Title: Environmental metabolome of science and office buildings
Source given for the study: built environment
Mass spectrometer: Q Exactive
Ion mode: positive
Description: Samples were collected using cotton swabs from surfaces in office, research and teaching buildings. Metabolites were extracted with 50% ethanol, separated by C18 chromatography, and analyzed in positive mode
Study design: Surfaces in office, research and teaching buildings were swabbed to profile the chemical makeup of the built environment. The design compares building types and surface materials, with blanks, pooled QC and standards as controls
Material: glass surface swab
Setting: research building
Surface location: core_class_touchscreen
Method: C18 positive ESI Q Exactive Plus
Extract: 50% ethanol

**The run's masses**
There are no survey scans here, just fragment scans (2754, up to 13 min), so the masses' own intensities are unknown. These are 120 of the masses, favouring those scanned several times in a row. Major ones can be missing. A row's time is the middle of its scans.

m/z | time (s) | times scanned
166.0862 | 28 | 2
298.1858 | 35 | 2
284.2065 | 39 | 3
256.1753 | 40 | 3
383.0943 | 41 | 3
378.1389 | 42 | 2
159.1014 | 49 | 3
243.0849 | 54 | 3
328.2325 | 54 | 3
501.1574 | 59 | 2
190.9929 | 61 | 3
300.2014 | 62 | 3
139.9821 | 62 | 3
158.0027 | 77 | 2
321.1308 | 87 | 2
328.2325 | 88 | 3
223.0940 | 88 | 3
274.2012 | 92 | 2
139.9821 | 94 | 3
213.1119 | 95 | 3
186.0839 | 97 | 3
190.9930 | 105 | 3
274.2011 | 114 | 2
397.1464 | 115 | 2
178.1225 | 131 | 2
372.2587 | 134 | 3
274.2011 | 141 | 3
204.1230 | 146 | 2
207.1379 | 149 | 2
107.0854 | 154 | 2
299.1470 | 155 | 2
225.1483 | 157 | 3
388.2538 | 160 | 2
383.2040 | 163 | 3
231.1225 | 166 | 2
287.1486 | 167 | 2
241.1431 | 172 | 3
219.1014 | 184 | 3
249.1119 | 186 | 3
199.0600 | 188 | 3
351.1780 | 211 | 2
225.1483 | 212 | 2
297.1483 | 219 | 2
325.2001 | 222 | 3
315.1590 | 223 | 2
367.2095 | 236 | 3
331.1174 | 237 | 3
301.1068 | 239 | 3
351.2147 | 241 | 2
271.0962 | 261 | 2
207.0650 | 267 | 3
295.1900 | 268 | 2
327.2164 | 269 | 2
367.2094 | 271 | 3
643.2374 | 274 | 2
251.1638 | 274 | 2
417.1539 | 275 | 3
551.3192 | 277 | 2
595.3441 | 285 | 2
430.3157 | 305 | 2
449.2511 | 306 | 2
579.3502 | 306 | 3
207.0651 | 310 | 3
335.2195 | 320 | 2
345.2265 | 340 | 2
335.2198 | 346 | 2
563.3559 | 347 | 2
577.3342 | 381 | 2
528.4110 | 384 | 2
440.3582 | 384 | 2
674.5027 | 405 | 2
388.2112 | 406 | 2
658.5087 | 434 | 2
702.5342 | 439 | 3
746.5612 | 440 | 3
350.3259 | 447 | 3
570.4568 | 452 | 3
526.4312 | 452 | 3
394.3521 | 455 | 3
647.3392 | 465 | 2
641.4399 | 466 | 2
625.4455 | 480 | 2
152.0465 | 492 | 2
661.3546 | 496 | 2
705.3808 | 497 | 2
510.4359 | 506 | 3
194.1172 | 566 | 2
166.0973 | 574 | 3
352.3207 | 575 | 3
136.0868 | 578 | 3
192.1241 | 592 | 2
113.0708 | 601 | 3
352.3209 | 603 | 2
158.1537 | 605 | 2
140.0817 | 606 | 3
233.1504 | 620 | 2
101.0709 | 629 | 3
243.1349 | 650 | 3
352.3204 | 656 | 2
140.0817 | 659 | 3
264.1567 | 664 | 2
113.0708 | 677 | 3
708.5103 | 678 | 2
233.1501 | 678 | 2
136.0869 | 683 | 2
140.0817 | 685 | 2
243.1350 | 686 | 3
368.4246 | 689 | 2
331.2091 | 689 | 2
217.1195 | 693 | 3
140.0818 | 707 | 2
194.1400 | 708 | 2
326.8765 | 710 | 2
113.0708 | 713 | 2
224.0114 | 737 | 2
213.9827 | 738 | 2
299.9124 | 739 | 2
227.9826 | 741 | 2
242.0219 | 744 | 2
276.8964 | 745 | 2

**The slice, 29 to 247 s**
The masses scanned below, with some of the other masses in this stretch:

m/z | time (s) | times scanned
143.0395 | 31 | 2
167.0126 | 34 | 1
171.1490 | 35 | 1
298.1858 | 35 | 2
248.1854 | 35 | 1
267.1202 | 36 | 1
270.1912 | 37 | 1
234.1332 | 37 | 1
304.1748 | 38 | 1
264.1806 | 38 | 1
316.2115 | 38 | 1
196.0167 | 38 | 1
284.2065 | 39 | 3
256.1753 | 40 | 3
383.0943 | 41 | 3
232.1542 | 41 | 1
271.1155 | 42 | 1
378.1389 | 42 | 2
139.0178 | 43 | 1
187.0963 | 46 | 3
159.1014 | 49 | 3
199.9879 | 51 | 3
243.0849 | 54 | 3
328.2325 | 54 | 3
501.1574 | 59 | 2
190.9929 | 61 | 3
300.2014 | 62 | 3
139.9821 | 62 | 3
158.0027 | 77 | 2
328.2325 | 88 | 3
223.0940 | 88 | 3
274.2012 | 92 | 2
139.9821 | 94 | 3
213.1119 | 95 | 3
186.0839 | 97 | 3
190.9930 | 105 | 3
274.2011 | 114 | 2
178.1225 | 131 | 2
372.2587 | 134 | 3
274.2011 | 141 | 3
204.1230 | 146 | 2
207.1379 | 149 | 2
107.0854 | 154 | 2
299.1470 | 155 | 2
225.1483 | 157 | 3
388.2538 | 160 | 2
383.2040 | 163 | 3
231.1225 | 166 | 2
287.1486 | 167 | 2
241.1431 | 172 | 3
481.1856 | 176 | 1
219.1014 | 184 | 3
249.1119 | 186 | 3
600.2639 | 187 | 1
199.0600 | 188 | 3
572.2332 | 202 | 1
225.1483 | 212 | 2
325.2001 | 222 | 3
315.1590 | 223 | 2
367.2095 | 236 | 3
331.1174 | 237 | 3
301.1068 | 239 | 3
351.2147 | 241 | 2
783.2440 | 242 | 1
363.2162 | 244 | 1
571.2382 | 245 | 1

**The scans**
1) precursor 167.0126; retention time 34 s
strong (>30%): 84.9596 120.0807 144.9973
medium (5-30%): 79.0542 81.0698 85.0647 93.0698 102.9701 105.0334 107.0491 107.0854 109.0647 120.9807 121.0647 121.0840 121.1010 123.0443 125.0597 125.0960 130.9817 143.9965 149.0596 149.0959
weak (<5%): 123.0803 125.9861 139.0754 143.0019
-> Reads as inorganic or metal-containing ion. A better scan would help confirm this.

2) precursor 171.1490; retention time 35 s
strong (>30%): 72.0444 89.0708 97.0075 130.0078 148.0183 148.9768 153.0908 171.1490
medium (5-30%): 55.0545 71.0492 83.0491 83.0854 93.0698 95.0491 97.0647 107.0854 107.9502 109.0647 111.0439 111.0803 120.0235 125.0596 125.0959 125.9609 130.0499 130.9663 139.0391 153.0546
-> The ion is C9H19N2O+. A better scan would help confirm this. Some main peaks are unassigned, so the spectrum may be mixed.

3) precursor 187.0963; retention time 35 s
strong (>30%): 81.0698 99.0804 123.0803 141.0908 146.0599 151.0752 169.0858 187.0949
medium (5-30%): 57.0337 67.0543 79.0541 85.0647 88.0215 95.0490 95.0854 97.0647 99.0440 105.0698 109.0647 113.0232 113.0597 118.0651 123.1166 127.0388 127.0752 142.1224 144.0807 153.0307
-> C9H15O4+; most likely C9H14O4 as [M+H]+. No structure assigned.
Peak assignments:
57.0337 = C3H5O+ (loss of C6H10O3)
67.0543 = C5H7+ (loss of C4H8O4)
79.0541 = C6H7+ (loss of C3H8O4)
81.0698 = C6H9+ (loss of C3H6O4)
85.0647 = C5H9O+ (loss of C4H6O3)
95.0490 = C6H7O+ (loss of C3H8O3)
95.0854 = C7H11+ (loss of C2H4O4)
97.0647 = C6H9O+ (loss of C3H6O3)
99.0440 = C5H7O2+ (loss of C4H8O2)
99.0804 = C6H11O+ (loss of C3H4O3)
105.0698 = C8H9+
109.0647 = C7H9O+ (loss of C2H6O3)
113.0232 = C5H5O3+ (loss of C4H10O)
113.0597 = C6H9O2+ (loss of C3H6O2)
123.0803 = C8H11O+ (loss of CH2O2 + H2O)
127.0388 = C6H7O3+ (loss of C3H8O)
127.0752 = C7H11O2+ (loss of C2H4O2)
141.0908 = C8H13O2+ (loss of CH2O2)
151.0752 = C9H11O2+ (loss of 2 H2O)
169.0858 = C9H13O3+ (loss of H2O)
187.0949 = C9H15O4+ (precursor)

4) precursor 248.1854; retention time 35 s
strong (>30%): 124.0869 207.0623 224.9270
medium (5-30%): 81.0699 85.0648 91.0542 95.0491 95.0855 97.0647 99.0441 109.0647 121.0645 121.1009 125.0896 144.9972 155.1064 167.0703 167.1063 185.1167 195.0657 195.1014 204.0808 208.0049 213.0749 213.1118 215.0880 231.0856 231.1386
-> Tentative composition C12H26NO4+. A better scan would help confirm this. Some main peaks are unassigned, so the spectrum may be mixed.

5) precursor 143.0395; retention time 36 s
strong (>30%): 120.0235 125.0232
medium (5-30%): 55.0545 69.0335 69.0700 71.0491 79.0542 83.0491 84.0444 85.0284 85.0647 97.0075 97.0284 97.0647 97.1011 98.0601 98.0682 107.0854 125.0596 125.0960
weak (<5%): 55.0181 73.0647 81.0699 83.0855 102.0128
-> Fragments with one fitting formula: 98.0601 C5H8NO+, 97.0647 C6H9O+, 84.0444 C4H6NO+, 83.0491 C5H7O+, 79.0542 C6H7+, 71.0491 C4H7O+, 69.0700 C5H9+, 69.0335 C4H5O+.

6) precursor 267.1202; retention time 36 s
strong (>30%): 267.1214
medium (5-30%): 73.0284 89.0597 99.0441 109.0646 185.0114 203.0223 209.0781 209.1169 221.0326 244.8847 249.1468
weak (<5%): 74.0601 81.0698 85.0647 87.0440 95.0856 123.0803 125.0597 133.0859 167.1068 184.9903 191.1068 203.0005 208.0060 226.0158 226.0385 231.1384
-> Tentative composition C12H20NaO5+. A better scan would help confirm this.

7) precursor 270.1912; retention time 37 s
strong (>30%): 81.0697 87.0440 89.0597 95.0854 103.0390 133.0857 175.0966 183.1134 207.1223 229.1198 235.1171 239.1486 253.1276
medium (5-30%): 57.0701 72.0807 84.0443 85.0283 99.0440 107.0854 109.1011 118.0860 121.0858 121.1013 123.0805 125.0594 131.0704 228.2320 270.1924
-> Tentative composition C11H28NO6+. This ion alone may not settle the call.
Peak assignments:
57.0701 = C4H9+
81.0697 = C6H9+
85.0283 = C4H5O2+
87.0440 = C4H7O2+
89.0597 = C4H9O2+
95.0854 = C7H11+
99.0440 = C5H7O2+
103.0390 = C4H7O3+
107.0854 = C8H11+
109.1011 = C8H13+
121.0858 = C5H13O3+ (loss of C6H15NO3)
121.1013 = C9H13+
123.0805 = C8H11O+
125.0594 = C7H9O2+
131.0704 = C6H11O3+
133.0857 = C6H13O3+
175.0966 = C8H15O4+
207.1223 = C9H19O5+
239.1486 = C10H23O6+ (loss of CH5N)
270.1924 = C11H28NO6+ (precursor)

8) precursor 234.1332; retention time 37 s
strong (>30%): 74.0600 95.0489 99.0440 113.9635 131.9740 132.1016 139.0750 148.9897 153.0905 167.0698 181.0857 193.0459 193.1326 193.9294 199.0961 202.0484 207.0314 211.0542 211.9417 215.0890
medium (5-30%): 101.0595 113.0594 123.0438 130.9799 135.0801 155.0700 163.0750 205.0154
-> The ion is C10H20NO5+. A better scan would help confirm this.
Peak assignments:
95.0489 = C6H7O+
99.0440 = C5H7O2+ (loss of C5H13NO3)
101.0595 = C5H9O2+ (loss of C5H11NO3)
113.0594 = C6H9O2+ (loss of C4H11NO3)
123.0438 = C7H7O2+
135.0801 = C9H11O+
139.0750 = C8H11O2+
153.0905 = C9H13O2+
155.0700 = C8H11O3+
163.0750 = C10H11O2+
167.0698 = C9H11O3+
181.0857 = C10H13O3+ (loss of 2 H2O + NH3)
199.0961 = C10H15O4+ (loss of H2O + NH3)

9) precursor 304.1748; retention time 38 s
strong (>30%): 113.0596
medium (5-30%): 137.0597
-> Likely C=C(C)C(=O)OCCOCCOCCOC(=O)C(=C)C (C14H22O6, [M+NH4]+). Class: Carboxylic acids and derivatives.
Peak assignments:
113.0596 = C6H9O2+ (loss of C8H17NO4)
137.0597 = C8H9O2+
Possible structures for C14H22O6 [M+NH4]+ (probability):
C=C(C)C(=O)OCCOCCOCCOC(=O)C(=C)C: 0.76
something else: 0.24

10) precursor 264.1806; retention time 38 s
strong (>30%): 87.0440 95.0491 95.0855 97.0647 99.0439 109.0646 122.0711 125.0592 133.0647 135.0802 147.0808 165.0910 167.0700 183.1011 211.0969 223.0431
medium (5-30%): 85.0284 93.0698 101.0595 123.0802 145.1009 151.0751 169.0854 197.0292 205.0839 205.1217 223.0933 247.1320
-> C12H26NO5+; most likely C12H22O5 as [M+NH4]+. No structure assigned.
Peak assignments:
85.0284 = C4H5O2+
87.0440 = C4H7O2+ (loss of C8H19NO3)
93.0698 = C7H9+
95.0491 = C6H7O+
95.0855 = C7H11+
97.0647 = C6H9O+
99.0439 = C5H7O2+
101.0595 = C5H9O2+ (loss of C7H17NO3)
109.0646 = C7H9O+
123.0802 = C8H11O+
125.0592 = C7H9O2+
133.0647 = C9H9O+
135.0802 = C9H11O+
145.1009 = C11H13+
147.0808 = C10H11O+
151.0751 = C9H11O2+
165.0910 = C10H13O2+
169.0854 = C9H13O3+
183.1011 = C10H15O3+

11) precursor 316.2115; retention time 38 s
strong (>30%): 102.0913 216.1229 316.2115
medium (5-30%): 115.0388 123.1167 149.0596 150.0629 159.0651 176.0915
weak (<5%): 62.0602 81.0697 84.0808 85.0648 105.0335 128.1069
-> [M+H]+ of C16H29NO5; a weak lead is COC(=O)CCC(=O)OCCN1C(C)(C)CC(O)CC1(C)C or something close to it.
Peak assignments:
62.0602 = C2H8NO+
81.0697 = C6H9+
84.0808 = C5H10N+
85.0648 = C5H9O+
102.0913 = C5H12NO+
105.0335 = C7H5O+
115.0388 = C5H7O3+
123.1167 = C9H15+ (loss of C7H15NO5)
128.1069 = C7H14NO+ (loss of C9H16O4)
149.0596 = C9H9O2+
159.0651 = C7H11O4+ (loss of C9H19NO)
176.0915 = C7H14NO4+ (loss of C9H16O)
216.1229 = C10H18NO4+ (loss of C6H12O)
316.2115 = C16H30NO5+ (precursor)
Possible structures for C16H29NO5 [M+H]+ (probability):
COC(=O)CCC(=O)OCCN1C(C)(C)CC(O)CC1(C)C: 0.45
C=C(CC(=O)OC)OOCCN1C(C)(C)CC(O)CC1(C)C: 0.05
something else: 0.50

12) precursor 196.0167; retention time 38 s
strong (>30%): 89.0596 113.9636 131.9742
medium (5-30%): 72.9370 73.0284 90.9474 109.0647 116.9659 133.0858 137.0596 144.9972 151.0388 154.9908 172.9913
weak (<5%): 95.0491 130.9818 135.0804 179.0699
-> Reads as metal adduct ion.

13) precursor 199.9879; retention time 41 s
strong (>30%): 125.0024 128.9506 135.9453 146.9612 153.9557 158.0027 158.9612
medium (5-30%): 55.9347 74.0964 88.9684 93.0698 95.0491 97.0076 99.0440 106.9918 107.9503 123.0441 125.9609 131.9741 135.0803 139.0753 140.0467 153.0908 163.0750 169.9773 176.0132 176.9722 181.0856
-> Probably not a sample metabolite as such: iron adduct ion, FeC5H8N2O3+.

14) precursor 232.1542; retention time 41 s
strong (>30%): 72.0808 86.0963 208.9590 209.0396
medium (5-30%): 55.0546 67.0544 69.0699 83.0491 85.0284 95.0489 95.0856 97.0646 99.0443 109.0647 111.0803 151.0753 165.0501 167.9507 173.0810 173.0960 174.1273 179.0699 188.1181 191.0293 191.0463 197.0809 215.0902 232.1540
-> The ion is C11H22NO4+. A better scan would help confirm this.
Peak assignments:
55.0546 = C4H7+ (loss of C7H15NO4)
67.0544 = C5H7+ (loss of C6H15NO4)
69.0699 = C5H9+ (loss of C6H13NO4)
72.0808 = C4H10N+ (loss of C7H12O4)
83.0491 = C5H7O+ (loss of C6H15NO3)
85.0284 = C4H5O2+ (loss of C7H17NO2)
86.0963 = C5H12N+ (loss of C6H10O4)
95.0489 = C6H7O+
95.0856 = C7H11+ (loss of C4H11NO4)
97.0646 = C6H9O+ (loss of C5H13NO3)
99.0443 = C5H7O2+ (loss of C6H15NO2)
109.0647 = C7H9O+
111.0803 = C7H11O+ (loss of C4H11NO3)
151.0753 = C9H11O2+
173.0810 = C8H13O4+ (loss of C3H9N)
232.1540 = C11H22NO4+ (precursor)

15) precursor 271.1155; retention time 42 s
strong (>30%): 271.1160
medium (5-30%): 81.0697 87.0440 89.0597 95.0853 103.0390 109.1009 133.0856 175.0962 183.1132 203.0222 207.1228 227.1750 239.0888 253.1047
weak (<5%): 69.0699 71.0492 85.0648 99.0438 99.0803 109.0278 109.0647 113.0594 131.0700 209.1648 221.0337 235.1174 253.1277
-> Neutral losses: H2O to 253.1047, CH4O to 239.0888. Fragments with one fitting formula: 133.0856 C6H13O3+, 131.0700 C6H11O3+, 113.0594 C6H9O2+, 109.1009 C8H13+, 109.0647 C7H9O+, 109.0278 C6H5O2+, 103.0390 C4H7O3+, 99.0803 C6H11O+, 99.0438 C5H7O2+, 95.0853 C7H11+, 89.0597 C4H9O2+, 87.0440 C4H7O2+, 85.0648 C5H9O+, 81.0697 C6H9+, 71.0492 C4H7O+, 69.0699 C5H9+.

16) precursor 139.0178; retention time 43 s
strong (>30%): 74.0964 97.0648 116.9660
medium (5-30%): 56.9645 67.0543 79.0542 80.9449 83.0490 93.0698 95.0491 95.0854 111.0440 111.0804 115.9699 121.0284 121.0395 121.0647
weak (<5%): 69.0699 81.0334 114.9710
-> Unassigned.

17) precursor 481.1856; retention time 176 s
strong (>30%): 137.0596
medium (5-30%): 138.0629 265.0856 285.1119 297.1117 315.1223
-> Tentative composition C27H29O8+.
Peak assignments:
137.0596 = C8H9O2+
265.0856 = C17H13O3+
285.1119 = C17H17O4+ (loss of C10H12O4)
297.1117 = C18H17O4+ (loss of C9H12O4)
315.1223 = C18H19O5+ (loss of C9H10O3)

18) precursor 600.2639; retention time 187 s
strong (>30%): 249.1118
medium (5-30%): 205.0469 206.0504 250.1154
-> [M+NH4]+ of C28H38O13. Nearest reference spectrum Lyoniresinol 9'-glucoside, COc1cc(C2c3c(cc(OC)c(O)c3OC)CC(CO)C2COC2OC(CO)C(O)C(O)C2O)cc(OC)c1O; the fit is partial, so an isomer is as likely. Ambiguous: COc1cc(C2c3cc(OC)c(OC4OC(CO)C(O)C(O)C4O)c(OC)c3CC(CO)C2CO)cc(OC)c1O fits too. (Lignans, neolignans and related compounds > Lignan glycosides).
Peak assignments:
249.1118 = C14H17O4+

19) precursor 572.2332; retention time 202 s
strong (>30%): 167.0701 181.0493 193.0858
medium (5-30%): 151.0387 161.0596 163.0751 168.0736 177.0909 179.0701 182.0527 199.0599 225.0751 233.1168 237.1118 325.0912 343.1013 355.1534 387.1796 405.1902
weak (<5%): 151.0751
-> C26H38NO13+; most likely C26H34O13 as [M+NH4]+. No structure assigned.
Peak assignments:
151.0387 = C8H7O3+
151.0751 = C9H11O2+
161.0596 = C10H9O2+
163.0751 = C10H11O2+
167.0701 = C9H11O3+
177.0909 = C11H13O2+
179.0701 = C10H11O3+
181.0493 = C9H9O4+
193.0858 = C11H13O3+
199.0599 = C9H11O5+
225.0751 = C11H13O5+
233.1168 = C14H17O3+
237.1118 = C13H17O4+
325.0912 = C15H17O8+
343.1013 = C15H19O9+
387.1796 = C22H27O6+ (loss of C4H11NO7)
405.1902 = C22H29O7+ (loss of C4H9NO6)

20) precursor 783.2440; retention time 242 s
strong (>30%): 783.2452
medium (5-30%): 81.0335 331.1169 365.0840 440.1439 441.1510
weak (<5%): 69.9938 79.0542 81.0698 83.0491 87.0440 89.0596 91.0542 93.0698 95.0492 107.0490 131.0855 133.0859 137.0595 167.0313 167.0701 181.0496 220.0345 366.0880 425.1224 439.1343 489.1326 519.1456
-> C37H44NaO17+; most likely C37H44O17 as [M+Na]+. No structure assigned. Class: Lignan glycosides.
Peak assignments:
79.0542 = C6H7+
81.0335 = C5H5O+
81.0698 = C6H9+
83.0491 = C5H7O+
87.0440 = C4H7O2+
89.0596 = C4H9O2+
91.0542 = C7H7+
93.0698 = C7H9+
95.0492 = C6H7O+
107.0490 = C7H7O+
131.0855 = C10H11+
133.0859 = C6H13O3+
137.0595 = C8H9O2+
167.0313 = C6H8NaO4+
167.0701 = C9H11O3+
181.0496 = C9H9O4+
220.0345 = C9H9NaO5+•
331.1169 = C18H19O6+
365.0840 = C15H18NaO9+
425.1224 = C23H21O8+
440.1439 = C22H25NaO8+•
441.1510 = C22H26NaO8+
519.1456 = C23H28NaO12+
783.2452 = C37H44NaO17+ (precursor)
Possible structures for C37H44O17 [M+Na]+ (probability):
COc1cc(C(=O)OCC2OC(Oc3c(OC)cc(C4OCC5C(c6cc(OC)c(O)c(OC)c6)OCC45)cc3OC)C(O)C(O)C2O)cc(OC)c1O (in silico): 0.18
something else: 0.82

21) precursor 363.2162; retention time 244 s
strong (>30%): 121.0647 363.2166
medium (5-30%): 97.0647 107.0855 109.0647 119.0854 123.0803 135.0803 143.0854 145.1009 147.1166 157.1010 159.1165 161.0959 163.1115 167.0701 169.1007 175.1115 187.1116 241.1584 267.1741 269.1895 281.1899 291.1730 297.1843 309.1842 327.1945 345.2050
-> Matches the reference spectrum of Hydrocortisone. Formula C21H30O5, ion [M+H]+, structure CC12CCC(=O)C=C1CCC1C2C(O)CC2(C)C1CCC2(O)C(=O)CO. Belongs to Lipids and lipid-like molecules / Steroids and steroid derivatives.
Peak assignments:
97.0647 = C6H9O+
109.0647 = C7H9O+
119.0854 = C9H11+
121.0647 = C8H9O+
123.0803 = C8H11O+
135.0803 = C9H11O+
143.0854 = C11H11+
145.1009 = C11H13+
147.1166 = C11H15+
157.1010 = C12H13+
159.1165 = C12H15+
161.0959 = C11H13O+
163.1115 = C11H15O+
169.1007 = C13H13+ (loss of C8H18O5)
175.1115 = C12H15O+ (loss of C9H16O4)
187.1116 = C13H15O+ (loss of C8H16O4)
241.1584 = C17H21O+ (loss of C4H10O4)
267.1741 = C19H23O+
269.1895 = C19H25O+ (loss of C2H6O4)
281.1899 = C20H25O+
291.1730 = C21H23O+
297.1843 = C20H25O2+
309.1842 = C21H25O2+ (loss of 3 H2O)
327.1945 = C21H27O3+ (loss of 2 H2O)
345.2050 = C21H29O4+ (loss of H2O)
363.2166 = C21H31O5+ (precursor)

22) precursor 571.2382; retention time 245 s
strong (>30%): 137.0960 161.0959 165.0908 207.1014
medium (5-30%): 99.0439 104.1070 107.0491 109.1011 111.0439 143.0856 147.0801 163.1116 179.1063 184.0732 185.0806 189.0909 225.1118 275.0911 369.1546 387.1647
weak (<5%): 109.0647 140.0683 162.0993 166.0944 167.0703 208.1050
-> The ion is C27H39O13+. Class: Saccharolipids.
Peak assignments:
99.0439 = C5H7O2+
107.0491 = C7H7O+
109.0647 = C7H9O+
109.1011 = C8H13+
111.0439 = C6H7O2+
137.0960 = C9H13O+
143.0856 = C11H11+
147.0801 = C10H11O+
161.0959 = C11H13O+
163.1116 = C11H15O+
165.0908 = C10H13O2+
167.0703 = C9H11O3+
179.1063 = C11H15O2+
185.0806 = C9H13O4+
189.0909 = C12H13O2+
207.1014 = C12H15O3+
225.1118 = C12H17O4+
275.0911 = C15H15O5+
369.1546 = C18H25O8+
387.1647 = C18H27O9+ (loss of C9H12O4)

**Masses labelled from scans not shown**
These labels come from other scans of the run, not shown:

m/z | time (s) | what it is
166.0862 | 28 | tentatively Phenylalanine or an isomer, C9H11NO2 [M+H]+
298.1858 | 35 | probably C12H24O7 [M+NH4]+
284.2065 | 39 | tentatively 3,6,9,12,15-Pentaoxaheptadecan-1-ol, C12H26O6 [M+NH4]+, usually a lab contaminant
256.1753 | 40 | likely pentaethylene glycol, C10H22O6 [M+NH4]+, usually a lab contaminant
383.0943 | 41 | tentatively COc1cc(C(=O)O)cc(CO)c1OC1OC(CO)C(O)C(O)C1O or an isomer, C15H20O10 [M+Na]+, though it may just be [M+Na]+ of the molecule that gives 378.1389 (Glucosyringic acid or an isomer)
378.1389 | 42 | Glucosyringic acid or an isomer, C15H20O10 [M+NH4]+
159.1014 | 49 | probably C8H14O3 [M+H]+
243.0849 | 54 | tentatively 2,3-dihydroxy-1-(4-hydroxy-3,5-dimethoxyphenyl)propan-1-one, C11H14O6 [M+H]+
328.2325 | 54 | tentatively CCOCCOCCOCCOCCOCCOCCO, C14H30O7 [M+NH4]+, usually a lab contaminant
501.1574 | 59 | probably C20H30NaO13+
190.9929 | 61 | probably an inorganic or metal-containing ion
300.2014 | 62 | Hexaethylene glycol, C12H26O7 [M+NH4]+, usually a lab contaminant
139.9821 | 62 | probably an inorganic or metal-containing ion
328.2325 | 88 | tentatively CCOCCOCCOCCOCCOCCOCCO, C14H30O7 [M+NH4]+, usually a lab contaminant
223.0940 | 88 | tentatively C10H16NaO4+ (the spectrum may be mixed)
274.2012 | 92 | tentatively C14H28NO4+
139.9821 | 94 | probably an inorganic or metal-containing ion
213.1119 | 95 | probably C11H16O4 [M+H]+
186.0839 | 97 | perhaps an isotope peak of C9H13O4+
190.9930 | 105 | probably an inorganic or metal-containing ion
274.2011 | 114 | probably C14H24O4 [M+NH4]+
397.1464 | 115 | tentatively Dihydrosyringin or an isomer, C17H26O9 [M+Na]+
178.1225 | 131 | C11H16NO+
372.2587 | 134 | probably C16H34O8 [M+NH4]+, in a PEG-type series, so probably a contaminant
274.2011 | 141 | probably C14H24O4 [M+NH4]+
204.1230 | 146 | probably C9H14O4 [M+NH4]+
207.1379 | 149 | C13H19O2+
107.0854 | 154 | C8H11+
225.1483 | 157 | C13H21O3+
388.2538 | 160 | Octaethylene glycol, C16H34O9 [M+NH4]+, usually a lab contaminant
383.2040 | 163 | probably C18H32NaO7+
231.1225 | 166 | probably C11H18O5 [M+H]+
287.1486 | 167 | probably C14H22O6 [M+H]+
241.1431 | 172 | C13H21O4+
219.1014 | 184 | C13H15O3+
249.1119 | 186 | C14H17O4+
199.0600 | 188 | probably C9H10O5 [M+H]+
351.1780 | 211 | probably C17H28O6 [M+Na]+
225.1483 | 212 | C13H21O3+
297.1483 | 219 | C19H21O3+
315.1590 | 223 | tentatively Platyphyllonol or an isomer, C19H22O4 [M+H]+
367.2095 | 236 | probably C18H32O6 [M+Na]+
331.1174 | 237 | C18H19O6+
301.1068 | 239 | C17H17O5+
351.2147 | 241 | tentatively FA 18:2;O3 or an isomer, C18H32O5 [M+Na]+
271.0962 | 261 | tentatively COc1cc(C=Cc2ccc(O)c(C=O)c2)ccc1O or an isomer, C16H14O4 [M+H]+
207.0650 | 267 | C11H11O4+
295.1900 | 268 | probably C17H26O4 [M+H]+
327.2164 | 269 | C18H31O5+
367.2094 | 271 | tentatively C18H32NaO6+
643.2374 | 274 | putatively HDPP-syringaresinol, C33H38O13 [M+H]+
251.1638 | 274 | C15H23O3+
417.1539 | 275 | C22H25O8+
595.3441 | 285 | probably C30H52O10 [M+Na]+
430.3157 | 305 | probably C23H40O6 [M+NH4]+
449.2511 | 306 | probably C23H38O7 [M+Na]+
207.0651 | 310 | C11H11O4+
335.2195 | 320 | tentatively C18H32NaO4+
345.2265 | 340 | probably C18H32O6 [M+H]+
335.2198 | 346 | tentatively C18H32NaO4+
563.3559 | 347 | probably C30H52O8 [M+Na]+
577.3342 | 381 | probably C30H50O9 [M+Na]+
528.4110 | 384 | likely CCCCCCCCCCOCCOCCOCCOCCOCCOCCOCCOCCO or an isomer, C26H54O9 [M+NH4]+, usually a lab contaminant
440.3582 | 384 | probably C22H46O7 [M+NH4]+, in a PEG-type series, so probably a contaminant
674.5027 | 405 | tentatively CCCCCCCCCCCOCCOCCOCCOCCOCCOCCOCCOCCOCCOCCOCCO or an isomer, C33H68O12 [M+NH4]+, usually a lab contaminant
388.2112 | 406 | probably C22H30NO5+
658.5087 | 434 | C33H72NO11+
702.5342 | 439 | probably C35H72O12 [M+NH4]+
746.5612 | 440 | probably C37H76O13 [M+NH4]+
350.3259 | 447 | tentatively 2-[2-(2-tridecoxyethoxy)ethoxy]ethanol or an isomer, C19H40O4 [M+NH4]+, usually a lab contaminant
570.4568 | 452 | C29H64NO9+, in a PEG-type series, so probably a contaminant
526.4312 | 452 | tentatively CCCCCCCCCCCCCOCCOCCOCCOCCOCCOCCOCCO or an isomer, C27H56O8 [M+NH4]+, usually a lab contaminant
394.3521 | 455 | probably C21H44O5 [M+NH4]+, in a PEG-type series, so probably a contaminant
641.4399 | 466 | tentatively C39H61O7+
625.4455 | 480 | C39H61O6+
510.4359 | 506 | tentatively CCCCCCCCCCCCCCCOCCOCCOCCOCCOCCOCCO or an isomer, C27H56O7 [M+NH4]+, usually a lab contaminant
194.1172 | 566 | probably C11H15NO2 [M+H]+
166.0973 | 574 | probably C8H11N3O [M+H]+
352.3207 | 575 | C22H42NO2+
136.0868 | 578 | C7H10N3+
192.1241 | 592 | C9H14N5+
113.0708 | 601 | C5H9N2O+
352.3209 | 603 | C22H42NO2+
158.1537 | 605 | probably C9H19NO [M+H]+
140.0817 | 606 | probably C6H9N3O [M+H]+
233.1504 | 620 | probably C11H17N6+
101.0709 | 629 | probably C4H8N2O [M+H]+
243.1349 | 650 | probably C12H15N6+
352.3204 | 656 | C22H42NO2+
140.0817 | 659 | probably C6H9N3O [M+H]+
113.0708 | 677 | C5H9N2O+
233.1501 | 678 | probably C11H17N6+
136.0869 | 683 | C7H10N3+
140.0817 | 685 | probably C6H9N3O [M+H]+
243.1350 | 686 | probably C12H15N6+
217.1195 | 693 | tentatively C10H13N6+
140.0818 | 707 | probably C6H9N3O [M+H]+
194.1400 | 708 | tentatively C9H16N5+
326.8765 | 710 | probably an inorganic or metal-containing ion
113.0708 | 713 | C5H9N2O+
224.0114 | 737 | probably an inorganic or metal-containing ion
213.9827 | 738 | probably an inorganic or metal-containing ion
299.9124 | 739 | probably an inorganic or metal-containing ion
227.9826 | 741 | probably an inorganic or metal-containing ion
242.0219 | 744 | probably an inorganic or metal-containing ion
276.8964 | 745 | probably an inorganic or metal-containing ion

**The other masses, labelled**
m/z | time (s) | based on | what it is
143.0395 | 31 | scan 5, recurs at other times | not assigned (perhaps background, or a peak's tail)
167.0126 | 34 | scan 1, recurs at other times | probably an inorganic or metal-containing ion (perhaps background, or a peak's tail)
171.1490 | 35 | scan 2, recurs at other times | probably C9H19N2O+ (the spectrum may be mixed) (perhaps background, or a peak's tail)
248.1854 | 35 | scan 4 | tentatively C12H26NO4+ (the spectrum may be mixed)
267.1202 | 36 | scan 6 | tentatively C12H20NaO5+
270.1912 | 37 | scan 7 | tentatively C11H28NO6+
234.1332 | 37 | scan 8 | probably C10H20NO5+
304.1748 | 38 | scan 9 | likely C=C(C)C(=O)OCCOCCOCCOC(=O)C(=C)C, C14H22O6 [M+NH4]+, usually a lab contaminant
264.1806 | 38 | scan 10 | probably C12H22O5 [M+NH4]+
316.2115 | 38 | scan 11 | tentatively COC(=O)CCC(=O)OCCN1C(C)(C)CC(O)CC1(C)C or an isomer, C16H29NO5 [M+H]+, usually a lab contaminant
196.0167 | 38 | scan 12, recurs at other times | probably a metal adduct ion (perhaps background, or a peak's tail)
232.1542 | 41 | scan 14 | probably C11H22NO4+
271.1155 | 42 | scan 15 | not assigned
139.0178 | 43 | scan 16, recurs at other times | not assigned (perhaps background, or a peak's tail)
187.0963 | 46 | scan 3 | probably C9H14O4 [M+H]+
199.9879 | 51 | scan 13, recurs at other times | probably an iron adduct ion (perhaps background, or a peak's tail)
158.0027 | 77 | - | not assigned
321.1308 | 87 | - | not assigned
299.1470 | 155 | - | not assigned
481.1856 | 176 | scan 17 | tentatively C27H29O8+
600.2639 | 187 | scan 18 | tentatively Lyoniresinol 9'-glucoside or an isomer, C28H38O13 [M+NH4]+
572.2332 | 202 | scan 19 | probably C26H34O13 [M+NH4]+
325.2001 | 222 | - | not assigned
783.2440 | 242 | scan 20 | probably C37H44O17 [M+Na]+
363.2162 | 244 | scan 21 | putatively Hydrocortisone, C21H30O5 [M+H]+
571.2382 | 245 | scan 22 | C27H39O13+
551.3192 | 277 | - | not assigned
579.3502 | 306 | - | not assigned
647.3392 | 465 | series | probably an ethoxylated polymer, one of a series 44.026 Da apart in neutral mass
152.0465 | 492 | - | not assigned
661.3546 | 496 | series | probably an ethoxylated polymer, one of a series 44.026 Da apart in neutral mass
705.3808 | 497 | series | probably an ethoxylated polymer, one of a series 44.026 Da apart in neutral mass
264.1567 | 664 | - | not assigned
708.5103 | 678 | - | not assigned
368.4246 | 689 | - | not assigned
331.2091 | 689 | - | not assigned